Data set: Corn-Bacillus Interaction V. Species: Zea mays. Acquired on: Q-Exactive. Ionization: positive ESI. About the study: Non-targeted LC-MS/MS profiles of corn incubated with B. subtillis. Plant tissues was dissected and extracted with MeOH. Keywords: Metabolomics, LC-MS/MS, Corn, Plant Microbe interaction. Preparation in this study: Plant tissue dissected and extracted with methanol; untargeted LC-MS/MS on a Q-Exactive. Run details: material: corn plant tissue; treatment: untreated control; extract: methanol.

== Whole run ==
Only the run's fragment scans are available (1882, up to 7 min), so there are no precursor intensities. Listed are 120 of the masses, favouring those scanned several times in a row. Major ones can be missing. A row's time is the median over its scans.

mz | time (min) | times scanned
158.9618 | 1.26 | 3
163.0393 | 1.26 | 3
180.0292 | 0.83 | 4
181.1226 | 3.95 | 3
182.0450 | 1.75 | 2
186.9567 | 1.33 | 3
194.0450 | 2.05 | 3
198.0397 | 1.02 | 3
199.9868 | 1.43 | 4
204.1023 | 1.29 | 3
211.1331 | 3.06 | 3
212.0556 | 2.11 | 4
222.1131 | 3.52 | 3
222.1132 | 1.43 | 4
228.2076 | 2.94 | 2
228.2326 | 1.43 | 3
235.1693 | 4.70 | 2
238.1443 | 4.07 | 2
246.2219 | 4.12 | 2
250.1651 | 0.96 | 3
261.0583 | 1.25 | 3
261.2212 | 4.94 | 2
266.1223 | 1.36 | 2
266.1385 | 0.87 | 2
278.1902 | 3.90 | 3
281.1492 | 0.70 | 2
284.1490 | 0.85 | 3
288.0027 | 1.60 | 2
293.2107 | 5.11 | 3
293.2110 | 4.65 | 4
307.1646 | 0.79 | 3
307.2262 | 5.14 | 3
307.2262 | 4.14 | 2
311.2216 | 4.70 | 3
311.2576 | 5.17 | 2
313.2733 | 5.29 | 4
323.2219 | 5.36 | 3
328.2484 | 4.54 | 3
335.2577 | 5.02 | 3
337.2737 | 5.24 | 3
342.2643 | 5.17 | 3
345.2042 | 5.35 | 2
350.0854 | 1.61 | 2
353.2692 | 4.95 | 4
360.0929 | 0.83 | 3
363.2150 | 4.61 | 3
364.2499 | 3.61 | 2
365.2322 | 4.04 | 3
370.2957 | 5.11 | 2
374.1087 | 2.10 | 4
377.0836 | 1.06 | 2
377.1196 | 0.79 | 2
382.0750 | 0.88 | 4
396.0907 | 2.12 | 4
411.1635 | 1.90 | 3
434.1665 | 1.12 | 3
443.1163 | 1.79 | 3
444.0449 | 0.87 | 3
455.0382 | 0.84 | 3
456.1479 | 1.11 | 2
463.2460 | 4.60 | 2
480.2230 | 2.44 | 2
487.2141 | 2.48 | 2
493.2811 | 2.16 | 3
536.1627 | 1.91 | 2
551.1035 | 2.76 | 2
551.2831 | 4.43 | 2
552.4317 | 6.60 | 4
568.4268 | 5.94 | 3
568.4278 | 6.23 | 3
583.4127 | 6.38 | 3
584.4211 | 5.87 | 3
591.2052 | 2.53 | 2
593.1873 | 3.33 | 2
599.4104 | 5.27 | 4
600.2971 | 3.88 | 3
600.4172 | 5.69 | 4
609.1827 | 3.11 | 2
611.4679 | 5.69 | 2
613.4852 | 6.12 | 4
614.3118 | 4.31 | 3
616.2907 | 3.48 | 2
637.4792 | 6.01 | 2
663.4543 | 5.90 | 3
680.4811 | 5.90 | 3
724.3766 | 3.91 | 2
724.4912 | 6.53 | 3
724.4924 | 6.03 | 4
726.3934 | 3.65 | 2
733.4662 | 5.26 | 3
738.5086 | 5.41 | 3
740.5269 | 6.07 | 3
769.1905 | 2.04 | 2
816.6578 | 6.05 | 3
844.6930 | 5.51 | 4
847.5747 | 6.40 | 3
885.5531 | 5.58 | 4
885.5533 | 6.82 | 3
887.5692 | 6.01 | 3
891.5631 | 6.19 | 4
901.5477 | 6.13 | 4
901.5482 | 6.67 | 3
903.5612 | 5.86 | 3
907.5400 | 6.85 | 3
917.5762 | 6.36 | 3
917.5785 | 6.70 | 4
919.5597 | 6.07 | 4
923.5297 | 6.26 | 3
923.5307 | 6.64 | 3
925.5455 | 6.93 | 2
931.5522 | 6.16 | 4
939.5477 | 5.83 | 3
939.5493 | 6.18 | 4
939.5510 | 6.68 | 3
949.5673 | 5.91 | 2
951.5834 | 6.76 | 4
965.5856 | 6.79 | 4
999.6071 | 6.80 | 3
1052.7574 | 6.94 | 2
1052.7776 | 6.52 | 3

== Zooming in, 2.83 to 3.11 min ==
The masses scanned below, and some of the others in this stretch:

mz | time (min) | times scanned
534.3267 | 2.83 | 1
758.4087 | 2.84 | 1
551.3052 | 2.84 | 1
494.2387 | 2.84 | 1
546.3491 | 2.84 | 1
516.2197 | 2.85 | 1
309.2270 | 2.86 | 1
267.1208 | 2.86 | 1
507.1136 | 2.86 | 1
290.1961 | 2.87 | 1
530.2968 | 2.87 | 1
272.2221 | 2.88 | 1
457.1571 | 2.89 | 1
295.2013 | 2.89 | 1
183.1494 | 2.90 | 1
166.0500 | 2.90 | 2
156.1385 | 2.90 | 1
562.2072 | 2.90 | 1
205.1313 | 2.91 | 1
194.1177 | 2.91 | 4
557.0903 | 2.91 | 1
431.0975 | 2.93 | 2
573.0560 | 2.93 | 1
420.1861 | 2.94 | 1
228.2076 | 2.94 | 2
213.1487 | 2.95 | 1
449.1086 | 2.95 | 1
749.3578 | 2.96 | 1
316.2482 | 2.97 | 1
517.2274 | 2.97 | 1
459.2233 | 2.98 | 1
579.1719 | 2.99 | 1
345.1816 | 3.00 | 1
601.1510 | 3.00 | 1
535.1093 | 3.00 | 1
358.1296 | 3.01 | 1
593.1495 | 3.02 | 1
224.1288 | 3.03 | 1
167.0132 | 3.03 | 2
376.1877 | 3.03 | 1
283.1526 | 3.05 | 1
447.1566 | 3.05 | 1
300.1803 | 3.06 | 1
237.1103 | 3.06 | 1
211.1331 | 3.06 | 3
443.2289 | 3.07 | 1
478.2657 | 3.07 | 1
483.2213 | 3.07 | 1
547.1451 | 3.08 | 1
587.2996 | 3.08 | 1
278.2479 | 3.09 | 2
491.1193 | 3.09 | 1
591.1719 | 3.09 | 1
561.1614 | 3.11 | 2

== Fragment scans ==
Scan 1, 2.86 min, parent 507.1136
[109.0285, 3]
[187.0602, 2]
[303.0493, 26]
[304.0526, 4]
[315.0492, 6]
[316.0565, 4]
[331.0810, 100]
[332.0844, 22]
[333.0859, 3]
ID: C23H22O13, [M+H]+: 7-GlcA tricin or an isomer (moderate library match). COc1cc(-c2cc(=O)c3c(O)cc(OC4OC(C(=O)O)C(O)C(O)C4O)cc3o2)cc(OC)c1O Alternative with the same formula: COc1cc(-c2oc3cc(OC4OC(C(=O)O)C(O)C(O)C4O)cc(O)c3c(=O)c2OC)ccc1O. Class: Phenylpropanoids and polyketides / Flavonoids.
Peaks: m/z 315.0492 C16H11O7+; m/z 331.0810 C17H15O7+

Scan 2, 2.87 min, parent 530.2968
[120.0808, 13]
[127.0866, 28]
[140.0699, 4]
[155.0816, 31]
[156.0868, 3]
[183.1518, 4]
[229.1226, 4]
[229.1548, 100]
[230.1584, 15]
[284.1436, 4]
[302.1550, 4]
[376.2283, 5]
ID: C27H40N5O6+; most likely C27H39N5O6 as [M+H]+. No structure assigned. (p = 0.97). Likely class: Polypeptides.
Chance of each structure for C27H39N5O6 [M+H]+: CCC(C)C(NC(=O)C1CCCN1C(=O)C(Cc1ccccc1)NC(=O)C1CCCN1C(=O)CN)C(=O)O: 49%; CC(C)CC(NC(=O)C1CCCN1C(=O)C(Cc1ccccc1)NC(=O)C1CCCN1C(=O)CN)C(=O)O: 21%; none of these: 30%
Peaks: m/z 120.0808 C8H10N+; m/z 127.0866 C6H11N2O+; m/z 140.0699 C7H10NO2+; m/z 155.0816 C7H11N2O2+; m/z 229.1548 C11H21N2O3+; m/z 376.2283 C25H30NO2+

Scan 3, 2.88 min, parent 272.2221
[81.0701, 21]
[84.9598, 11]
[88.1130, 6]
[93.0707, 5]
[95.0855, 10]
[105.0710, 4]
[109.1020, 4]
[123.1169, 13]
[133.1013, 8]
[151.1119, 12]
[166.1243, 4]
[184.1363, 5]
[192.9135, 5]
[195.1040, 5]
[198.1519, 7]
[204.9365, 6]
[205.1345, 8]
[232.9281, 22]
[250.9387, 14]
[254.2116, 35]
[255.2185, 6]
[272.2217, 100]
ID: Ion formula C15H30NO3+; adduct and structure open. (p = 0.97).
Peaks: m/z 81.0701 C6H9+; m/z 93.0707 C7H9+; m/z 95.0855 C7H11+; m/z 109.1020 C8H13+; m/z 123.1169 C9H15+; m/z 133.1013 C10H13+; m/z 254.2116 C15H28NO2+ (H2O lost); m/z 272.2217 precursor

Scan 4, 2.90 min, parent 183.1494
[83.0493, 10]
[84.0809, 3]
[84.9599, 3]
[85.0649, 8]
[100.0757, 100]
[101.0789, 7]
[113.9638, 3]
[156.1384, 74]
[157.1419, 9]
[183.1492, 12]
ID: C10H19N2O+; most likely C10H18N2O as [M+H]+. No structure assigned. (p = 0.98).
Peaks: m/z 83.0493 C5H7O+; m/z 85.0649 C5H9O+ (C5H10N2 lost); m/z 100.0757 C5H10NO+ (C5H9N lost); m/z 156.1384 C9H18NO+ (HCN lost); m/z 183.1492 precursor

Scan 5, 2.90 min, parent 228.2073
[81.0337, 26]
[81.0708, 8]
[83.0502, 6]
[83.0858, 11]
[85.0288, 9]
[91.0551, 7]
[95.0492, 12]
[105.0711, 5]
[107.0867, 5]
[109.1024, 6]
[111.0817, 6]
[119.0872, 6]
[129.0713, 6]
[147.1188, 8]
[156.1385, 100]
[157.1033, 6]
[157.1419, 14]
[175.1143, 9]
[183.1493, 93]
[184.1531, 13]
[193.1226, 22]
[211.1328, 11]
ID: Tentative composition C12H26N3O+. A better scan would help confirm this. (p = 0.84).
Peaks: m/z 81.0337 C5H5O+; m/z 81.0708 C6H9+; m/z 83.0502 C5H7O+; m/z 83.0858 C6H11+; m/z 91.0551 C7H7+; m/z 95.0492 C6H7O+; m/z 156.1385 C9H18NO+ (C3H8N2 lost); m/z 183.1493 C10H19N2O+ (C2H7N lost)

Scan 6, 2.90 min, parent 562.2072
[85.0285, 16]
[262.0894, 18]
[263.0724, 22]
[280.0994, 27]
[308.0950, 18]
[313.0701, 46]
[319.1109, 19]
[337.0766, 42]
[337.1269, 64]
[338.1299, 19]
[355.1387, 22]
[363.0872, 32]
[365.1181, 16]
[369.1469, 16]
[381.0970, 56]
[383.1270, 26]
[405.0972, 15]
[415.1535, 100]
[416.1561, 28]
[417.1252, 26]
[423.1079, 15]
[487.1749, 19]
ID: Mass differences fit C2H5NO2 to 487.1749. By mass alone: 85.0285 C4H5O2+. Formula: undetermined. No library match.

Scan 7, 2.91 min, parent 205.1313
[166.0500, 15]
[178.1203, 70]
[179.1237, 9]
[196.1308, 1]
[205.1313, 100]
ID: Appears at about the same time as scan 4, and the two masses fit one molecule, C10H18N2O, as [M+H]+ there and [M+Na]+ here. That would make the ion C10H18N2NaO+.
Peaks: m/z 178.1203 C9H17NNaO+ (HCN lost); m/z 205.1313 precursor

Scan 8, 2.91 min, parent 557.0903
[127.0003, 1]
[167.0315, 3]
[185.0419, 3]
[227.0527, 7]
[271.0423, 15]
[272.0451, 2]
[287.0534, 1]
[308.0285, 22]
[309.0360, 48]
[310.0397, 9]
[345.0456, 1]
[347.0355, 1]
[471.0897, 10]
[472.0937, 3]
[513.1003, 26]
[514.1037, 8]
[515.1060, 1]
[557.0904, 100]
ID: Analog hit: Quercetin 3-O-malonylglucoside | O=C(O)CC(=O)OCC1OC(Oc2c(-c3ccc(O)c(O)c3)oc3cc(O)cc(O)c3c2=O)C(O)C(O)C1O | [M+Na]+ | delta -15.9949 | -O. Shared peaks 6, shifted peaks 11. Likely C24H22O14, observed as [M+Na]+. Most simply one oxygen fewer (a deoxy form), position undetermined. Treat the relationship as a lead only.
Peaks: m/z 127.0003 C3H4NaO4+; m/z 167.0315 C6H8NaO4+; m/z 185.0419 C6H10NaO5+; m/z 227.0527 C8H12NaO6+; m/z 271.0423 C9H12NaO8+; m/z 287.0534 C13H12NaO6+; m/z 308.0285 C15H9NaO6+•; m/z 309.0360 C15H10NaO6+; m/z 345.0456 C13H13O11+; m/z 471.0897 C21H20NaO11+ (C3H2O3 lost); m/z 513.1003 C23H22NaO12+ (CO2 lost); m/z 557.0904 precursor

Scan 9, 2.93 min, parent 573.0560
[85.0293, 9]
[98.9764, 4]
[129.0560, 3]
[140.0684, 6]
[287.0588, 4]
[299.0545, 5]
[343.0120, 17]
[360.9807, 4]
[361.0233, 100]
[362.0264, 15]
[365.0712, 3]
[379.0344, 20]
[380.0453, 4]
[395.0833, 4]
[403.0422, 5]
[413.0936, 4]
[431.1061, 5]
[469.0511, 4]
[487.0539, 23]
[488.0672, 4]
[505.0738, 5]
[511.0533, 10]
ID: Mass differences fit C3H2O3 to 487.0539. By mass alone: 85.0293 C4H5O2+. Formula: undetermined. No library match.

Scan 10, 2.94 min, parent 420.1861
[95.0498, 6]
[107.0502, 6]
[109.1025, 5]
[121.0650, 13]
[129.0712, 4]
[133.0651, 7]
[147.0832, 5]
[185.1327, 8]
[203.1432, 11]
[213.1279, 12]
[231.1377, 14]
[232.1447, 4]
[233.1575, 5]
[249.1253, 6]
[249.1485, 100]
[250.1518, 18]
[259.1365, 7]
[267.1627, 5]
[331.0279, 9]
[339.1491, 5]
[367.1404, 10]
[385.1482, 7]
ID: By mass alone: 121.0650 C8H9O+, 95.0498 C6H7O+. Formula: undetermined. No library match.

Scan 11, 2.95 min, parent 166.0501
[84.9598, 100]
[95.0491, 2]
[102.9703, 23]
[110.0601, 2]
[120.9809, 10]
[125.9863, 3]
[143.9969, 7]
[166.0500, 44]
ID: Probably not a sample metabolite as such: calcium adduct ion, CaC2H12N3O3+. (p = 0.59)

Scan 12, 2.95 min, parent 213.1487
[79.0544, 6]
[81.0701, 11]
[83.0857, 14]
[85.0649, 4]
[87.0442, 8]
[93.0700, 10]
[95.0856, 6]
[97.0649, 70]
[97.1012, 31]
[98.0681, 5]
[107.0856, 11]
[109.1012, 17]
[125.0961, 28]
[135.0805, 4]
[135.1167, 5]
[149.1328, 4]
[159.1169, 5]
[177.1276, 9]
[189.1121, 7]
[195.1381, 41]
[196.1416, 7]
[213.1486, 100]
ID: Ion formula C12H21O3+; adduct and structure open. (p = 1.00).
Peaks: m/z 79.0544 C6H7+; m/z 81.0701 C6H9+; m/z 83.0857 C6H11+; m/z 85.0649 C5H9O+; m/z 87.0442 C4H7O2+; m/z 93.0700 C7H9+; m/z 95.0856 C7H11+; m/z 97.0649 C6H9O+; m/z 97.1012 C7H13+; m/z 107.0856 C8H11+; m/z 109.1012 C8H13+; m/z 125.0961 C8H13O+ (C4H8O2 lost); m/z 135.0805 C9H11O+; m/z 135.1167 C10H15+ (C2H6O3 lost); m/z 149.1328 C11H17+ (CH2O2 + H2O lost); m/z 159.1169 C12H15+ (3 H2O lost); m/z 177.1276 C12H17O+ (2 H2O lost); m/z 195.1381 C12H19O2+ (H2O lost); m/z 213.1486 precursor

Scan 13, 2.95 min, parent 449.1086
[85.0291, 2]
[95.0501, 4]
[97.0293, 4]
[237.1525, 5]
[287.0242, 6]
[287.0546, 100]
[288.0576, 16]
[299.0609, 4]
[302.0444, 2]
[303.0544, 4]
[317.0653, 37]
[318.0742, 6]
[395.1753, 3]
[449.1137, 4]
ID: Ion formula C21H21O11+; adduct and structure open. (p = 1.00). Likely class: Flavonoids.
Peaks: m/z 95.0501 C6H7O+; m/z 287.0546 C15H11O6+; m/z 299.0609 C9H15O11+; m/z 317.0653 C16H13O7+

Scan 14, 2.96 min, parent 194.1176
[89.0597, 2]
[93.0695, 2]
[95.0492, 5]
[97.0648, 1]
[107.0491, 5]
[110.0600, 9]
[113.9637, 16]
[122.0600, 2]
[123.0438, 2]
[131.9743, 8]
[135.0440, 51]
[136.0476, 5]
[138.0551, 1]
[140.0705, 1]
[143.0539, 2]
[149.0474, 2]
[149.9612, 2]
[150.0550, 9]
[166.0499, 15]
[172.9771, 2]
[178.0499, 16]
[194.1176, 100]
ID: C11H16NO2+; most likely C11H15NO2 as [M+H]+. No structure assigned. (p = 0.73).
Peaks: m/z 95.0492 C6H7O+ (C5H9NO lost); m/z 107.0491 C7H7O+ (C4H9NO lost); m/z 110.0600 C6H8NO+ (C5H8O lost); m/z 135.0440 C8H7O2+ (C3H9N lost); m/z 150.0550 C8H8NO2+ (C3H8 lost); m/z 194.1176 precursor

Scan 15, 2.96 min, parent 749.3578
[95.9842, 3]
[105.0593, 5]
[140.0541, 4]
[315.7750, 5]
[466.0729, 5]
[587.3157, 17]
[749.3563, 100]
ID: Tentative composition C33H58NaO17+. Another ion of the same compound would help confirm this.

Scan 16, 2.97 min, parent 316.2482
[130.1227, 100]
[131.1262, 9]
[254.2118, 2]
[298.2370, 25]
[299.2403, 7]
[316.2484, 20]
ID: Ion formula C17H34NO4+; adduct and structure open. (p = 1.00).
Peaks: m/z 130.1227 C7H16NO+; m/z 298.2370 C17H32NO3+ (H2O lost); m/z 316.2484 precursor

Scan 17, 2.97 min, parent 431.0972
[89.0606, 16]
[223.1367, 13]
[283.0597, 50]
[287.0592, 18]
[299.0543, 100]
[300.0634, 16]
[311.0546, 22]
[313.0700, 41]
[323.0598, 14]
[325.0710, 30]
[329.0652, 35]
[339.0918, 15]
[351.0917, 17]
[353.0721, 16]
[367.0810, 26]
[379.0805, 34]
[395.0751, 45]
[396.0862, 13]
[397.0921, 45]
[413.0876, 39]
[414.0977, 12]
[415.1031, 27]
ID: C21H19O10+; most likely C21H18O10 as [M+H]+. No structure assigned. (p = 0.90).
Peaks: m/z 89.0606 C4H9O2+; m/z 283.0597 C16H11O5+; m/z 299.0543 C16H11O6+; m/z 300.0634 C16H12O6+•; m/z 311.0546 C17H11O6+; m/z 313.0700 C17H13O6+; m/z 325.0710 C18H13O6+; m/z 329.0652 C17H13O7+; m/z 367.0810 C20H15O7+ (CH2O2 + H2O lost); m/z 395.0751 C21H15O8+ (2 H2O lost); m/z 396.0862 C21H16O8+•; m/z 413.0876 C21H17O9+ (H2O lost)

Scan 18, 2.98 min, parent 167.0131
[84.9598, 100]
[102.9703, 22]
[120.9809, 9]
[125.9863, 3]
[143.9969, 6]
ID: Reads as inorganic or metal-containing ion. (p = 0.80)

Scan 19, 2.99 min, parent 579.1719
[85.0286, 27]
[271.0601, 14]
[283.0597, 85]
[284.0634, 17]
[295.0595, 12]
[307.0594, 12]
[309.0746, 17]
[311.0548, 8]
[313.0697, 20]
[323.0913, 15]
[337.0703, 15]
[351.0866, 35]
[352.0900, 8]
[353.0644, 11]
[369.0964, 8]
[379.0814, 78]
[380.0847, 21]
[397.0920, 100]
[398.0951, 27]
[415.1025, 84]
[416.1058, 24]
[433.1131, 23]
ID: [M+H]+ of C27H30O14; probably isovitexin 2''-O-rhamnoside, CC1OC(OC2C(c3c(O)cc4oc(-c5ccc(O)cc5)cc(=O)c4c3O)OC(CO)C(O)C2O)C(O)C(O)C1O or a near isomer. (p = 0.70).
Peaks: m/z 85.0286 C4H5O2+; m/z 271.0601 C15H11O5+; m/z 283.0597 C16H11O5+; m/z 295.0595 C17H11O5+; m/z 307.0594 C18H11O5+; m/z 309.0746 C18H13O5+; m/z 311.0548 C17H11O6+; m/z 313.0697 C17H13O6+; m/z 323.0913 C19H15O5+; m/z 337.0703 C19H13O6+; m/z 351.0866 C20H15O6+; m/z 353.0644 C19H13O7+; m/z 369.0964 C20H17O7+; m/z 397.0920 C21H17O8+; m/z 415.1025 C21H19O9+; m/z 433.1131 C21H21O10+

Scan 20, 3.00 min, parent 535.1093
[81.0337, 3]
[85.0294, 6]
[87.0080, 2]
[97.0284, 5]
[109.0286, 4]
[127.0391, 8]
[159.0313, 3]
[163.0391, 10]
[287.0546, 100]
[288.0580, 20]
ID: [M+H]+ of C24H22O14; a weak lead is UNII-Y21Y84KXUM, O=C(O)CC(=O)OCC1OC(Oc2c(-c3ccc(O)cc3)oc3cc(O)cc(O)c3c2=O)C(O)C(O)C1O or something close to it. (p = 0.67). Likely class: Flavonoids.
Peaks: m/z 85.0294 C4H5O2+; m/z 97.0284 C5H5O2+; m/z 127.0391 C6H7O3+; m/z 163.0391 C9H7O3+; m/z 287.0546 C15H11O6+

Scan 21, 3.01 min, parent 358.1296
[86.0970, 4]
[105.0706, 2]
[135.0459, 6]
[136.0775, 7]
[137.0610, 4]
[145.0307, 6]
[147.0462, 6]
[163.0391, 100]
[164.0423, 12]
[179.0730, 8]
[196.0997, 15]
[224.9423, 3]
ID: Ion formula C19H20NO6+; adduct and structure open. A better scan would help confirm this. (p = 0.93).
Peaks: m/z 163.0391 C9H7O3+

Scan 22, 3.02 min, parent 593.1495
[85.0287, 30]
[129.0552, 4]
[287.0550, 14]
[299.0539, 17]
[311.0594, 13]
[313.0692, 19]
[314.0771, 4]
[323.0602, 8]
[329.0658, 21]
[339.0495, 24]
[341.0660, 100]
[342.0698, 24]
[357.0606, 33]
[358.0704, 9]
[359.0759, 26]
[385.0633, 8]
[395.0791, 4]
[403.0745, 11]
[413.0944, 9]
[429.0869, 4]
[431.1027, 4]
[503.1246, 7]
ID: C27H29O15+; most likely C27H28O15 as [M+H]+. No structure assigned. (p = 0.94). Likely class: Flavonoids.
Peaks: m/z 85.0287 C4H5O2+; m/z 287.0550 C15H11O6+; m/z 299.0539 C16H11O6+; m/z 323.0602 C11H15O11+; m/z 329.0658 C17H13O7+; m/z 339.0495 C18H11O7+; m/z 341.0660 C18H13O7+; m/z 357.0606 C18H13O8+; m/z 359.0759 C18H15O8+; m/z 385.0633 C12H17O14+; m/z 413.0944 C14H21O14+; m/z 429.0869 C14H21O15+

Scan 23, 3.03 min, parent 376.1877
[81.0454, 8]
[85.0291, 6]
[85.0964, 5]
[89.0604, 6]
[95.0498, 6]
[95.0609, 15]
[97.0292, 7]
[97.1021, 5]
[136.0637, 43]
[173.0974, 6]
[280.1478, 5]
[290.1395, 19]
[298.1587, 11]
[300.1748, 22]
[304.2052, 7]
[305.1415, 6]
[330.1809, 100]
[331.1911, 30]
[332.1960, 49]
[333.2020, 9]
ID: Mass differences fit CH2O2 to 330.1809. By mass alone: 97.0292 C5H5O2+, 95.0609 C5H7N2+, 95.0498 C6H7O+, 89.0604 C4H9O2+, 85.0291 C4H5O2+, 81.0454 C4H5N2+. Formula: undetermined. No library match.

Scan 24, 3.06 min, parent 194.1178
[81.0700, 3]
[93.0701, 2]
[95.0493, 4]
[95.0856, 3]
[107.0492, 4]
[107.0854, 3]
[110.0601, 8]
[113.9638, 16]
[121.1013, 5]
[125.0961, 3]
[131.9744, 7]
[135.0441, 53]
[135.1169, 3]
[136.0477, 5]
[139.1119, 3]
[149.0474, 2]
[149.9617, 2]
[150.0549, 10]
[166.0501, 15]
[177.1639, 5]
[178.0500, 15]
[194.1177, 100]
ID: C11H16NO2+; most likely C11H15NO2 as [M+H]+. No structure assigned. (p = 0.71).
Peaks: m/z 81.0700 C6H9+; m/z 93.0701 C7H9+; m/z 95.0493 C6H7O+ (C5H9NO lost); m/z 95.0856 C7H11+ (C4H5NO2 lost); m/z 107.0492 C7H7O+ (C4H9NO lost); m/z 107.0854 C8H11+ (C3H5NO2 lost); m/z 110.0601 C6H8NO+ (C5H8O lost); m/z 121.1013 C9H13+ (C2H3NO2 lost); m/z 125.0961 C8H13O+ (C3H3NO lost); m/z 135.0441 C8H7O2+ (C3H9N lost); m/z 135.1169 C10H15+ (CHNO2 lost); m/z 139.1119 C9H15O+ (C2HNO lost); m/z 150.0549 C8H8NO2+ (C3H8 lost); m/z 194.1177 precursor

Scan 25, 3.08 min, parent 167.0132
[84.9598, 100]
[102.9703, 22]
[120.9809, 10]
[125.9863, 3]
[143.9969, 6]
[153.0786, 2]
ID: Reads as inorganic or metal-containing ion. (p = 0.80)

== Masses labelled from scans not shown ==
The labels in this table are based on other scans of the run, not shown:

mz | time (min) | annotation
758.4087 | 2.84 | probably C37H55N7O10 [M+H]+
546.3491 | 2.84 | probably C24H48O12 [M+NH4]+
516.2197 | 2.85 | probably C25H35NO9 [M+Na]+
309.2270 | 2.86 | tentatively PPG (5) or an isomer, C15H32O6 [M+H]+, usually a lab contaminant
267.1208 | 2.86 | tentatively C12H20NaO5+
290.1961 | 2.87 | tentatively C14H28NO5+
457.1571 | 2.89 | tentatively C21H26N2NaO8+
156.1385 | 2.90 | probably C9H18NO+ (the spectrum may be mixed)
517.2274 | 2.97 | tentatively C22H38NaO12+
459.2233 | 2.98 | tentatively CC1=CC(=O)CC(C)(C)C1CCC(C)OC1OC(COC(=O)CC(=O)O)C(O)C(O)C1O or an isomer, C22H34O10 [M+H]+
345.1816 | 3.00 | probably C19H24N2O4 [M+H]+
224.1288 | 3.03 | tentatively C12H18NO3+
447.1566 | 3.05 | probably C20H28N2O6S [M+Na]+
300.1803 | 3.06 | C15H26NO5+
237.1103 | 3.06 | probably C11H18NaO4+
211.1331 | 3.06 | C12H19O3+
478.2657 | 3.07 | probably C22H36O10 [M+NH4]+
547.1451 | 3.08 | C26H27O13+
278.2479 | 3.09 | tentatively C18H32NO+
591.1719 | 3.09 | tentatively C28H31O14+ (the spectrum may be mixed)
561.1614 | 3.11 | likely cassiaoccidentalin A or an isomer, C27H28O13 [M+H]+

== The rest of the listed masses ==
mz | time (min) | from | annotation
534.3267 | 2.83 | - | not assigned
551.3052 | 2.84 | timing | probably [M+Na]+ of the molecule that gives 546.3491 (C24H48O12)
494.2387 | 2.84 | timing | probably [M+H]+ of the molecule that gives 516.2197 (C25H35NO9)
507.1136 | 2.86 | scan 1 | tentatively 7-GlcA tricin or an isomer, C23H22O13 [M+H]+
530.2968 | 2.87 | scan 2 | probably C27H39N5O6 [M+H]+
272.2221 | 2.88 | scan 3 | C15H30NO3+
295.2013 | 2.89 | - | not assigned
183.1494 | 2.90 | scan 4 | probably C10H18N2O [M+H]+
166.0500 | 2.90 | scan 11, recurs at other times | probably a calcium adduct ion (perhaps background, or a peak's tail)
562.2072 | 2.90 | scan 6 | not assigned
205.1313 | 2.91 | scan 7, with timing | probably [M+Na]+ of the molecule that gives 183.1494 (C10H18N2O)
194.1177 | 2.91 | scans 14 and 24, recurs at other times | probably C11H15NO2 [M+H]+ (perhaps background, or a peak's tail)
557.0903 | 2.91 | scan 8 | probably C24H22O14 [M+Na]+
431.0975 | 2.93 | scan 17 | probably C21H18O10 [M+H]+
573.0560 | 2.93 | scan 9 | not assigned
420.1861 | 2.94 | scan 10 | not assigned
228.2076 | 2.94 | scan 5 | tentatively C12H26N3O+
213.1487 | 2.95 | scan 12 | C12H21O3+
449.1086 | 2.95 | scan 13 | C21H21O11+
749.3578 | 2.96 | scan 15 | tentatively C33H58NaO17+
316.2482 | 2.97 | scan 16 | C17H34NO4+
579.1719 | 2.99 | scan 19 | likely isovitexin 2''-O-rhamnoside or an isomer, C27H30O14 [M+H]+
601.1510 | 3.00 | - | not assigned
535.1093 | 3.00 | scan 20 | tentatively UNII-Y21Y84KXUM or an isomer, C24H22O14 [M+H]+
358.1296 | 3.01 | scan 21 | probably C19H20NO6+
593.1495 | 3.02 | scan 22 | probably C27H28O15 [M+H]+
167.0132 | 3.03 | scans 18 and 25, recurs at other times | probably an inorganic or metal-containing ion (perhaps background, or a peak's tail)
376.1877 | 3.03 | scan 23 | not assigned
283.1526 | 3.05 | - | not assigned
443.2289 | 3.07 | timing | probably [M+H-H2O]+ of the molecule that gives 478.2657 (C22H36O10)
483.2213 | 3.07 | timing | probably [M+Na]+ of the molecule that gives 478.2657 (C22H36O10)
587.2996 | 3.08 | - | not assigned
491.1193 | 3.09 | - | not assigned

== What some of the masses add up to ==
- At 2.84 min, 2 masses probably come from one molecule, C24H48O12: 546.3491 [M+NH4]+ and 551.3052 [M+Na]+.
- At 2.85 min, 2 masses probably come from one molecule, C25H35NO9: 516.2197 [M+Na]+ and 494.2387 [M+H]+.
- At 2.90 min, 2 masses probably come from one molecule, C10H18N2O: 183.1494 [M+H]+ and 205.1313 [M+Na]+.
- At 3.07 min, 3 masses probably come from one molecule, C22H36O10: 478.2657 [M+NH4]+, 483.2213 [M+Na]+ and 443.2289 [M+H-H2O]+.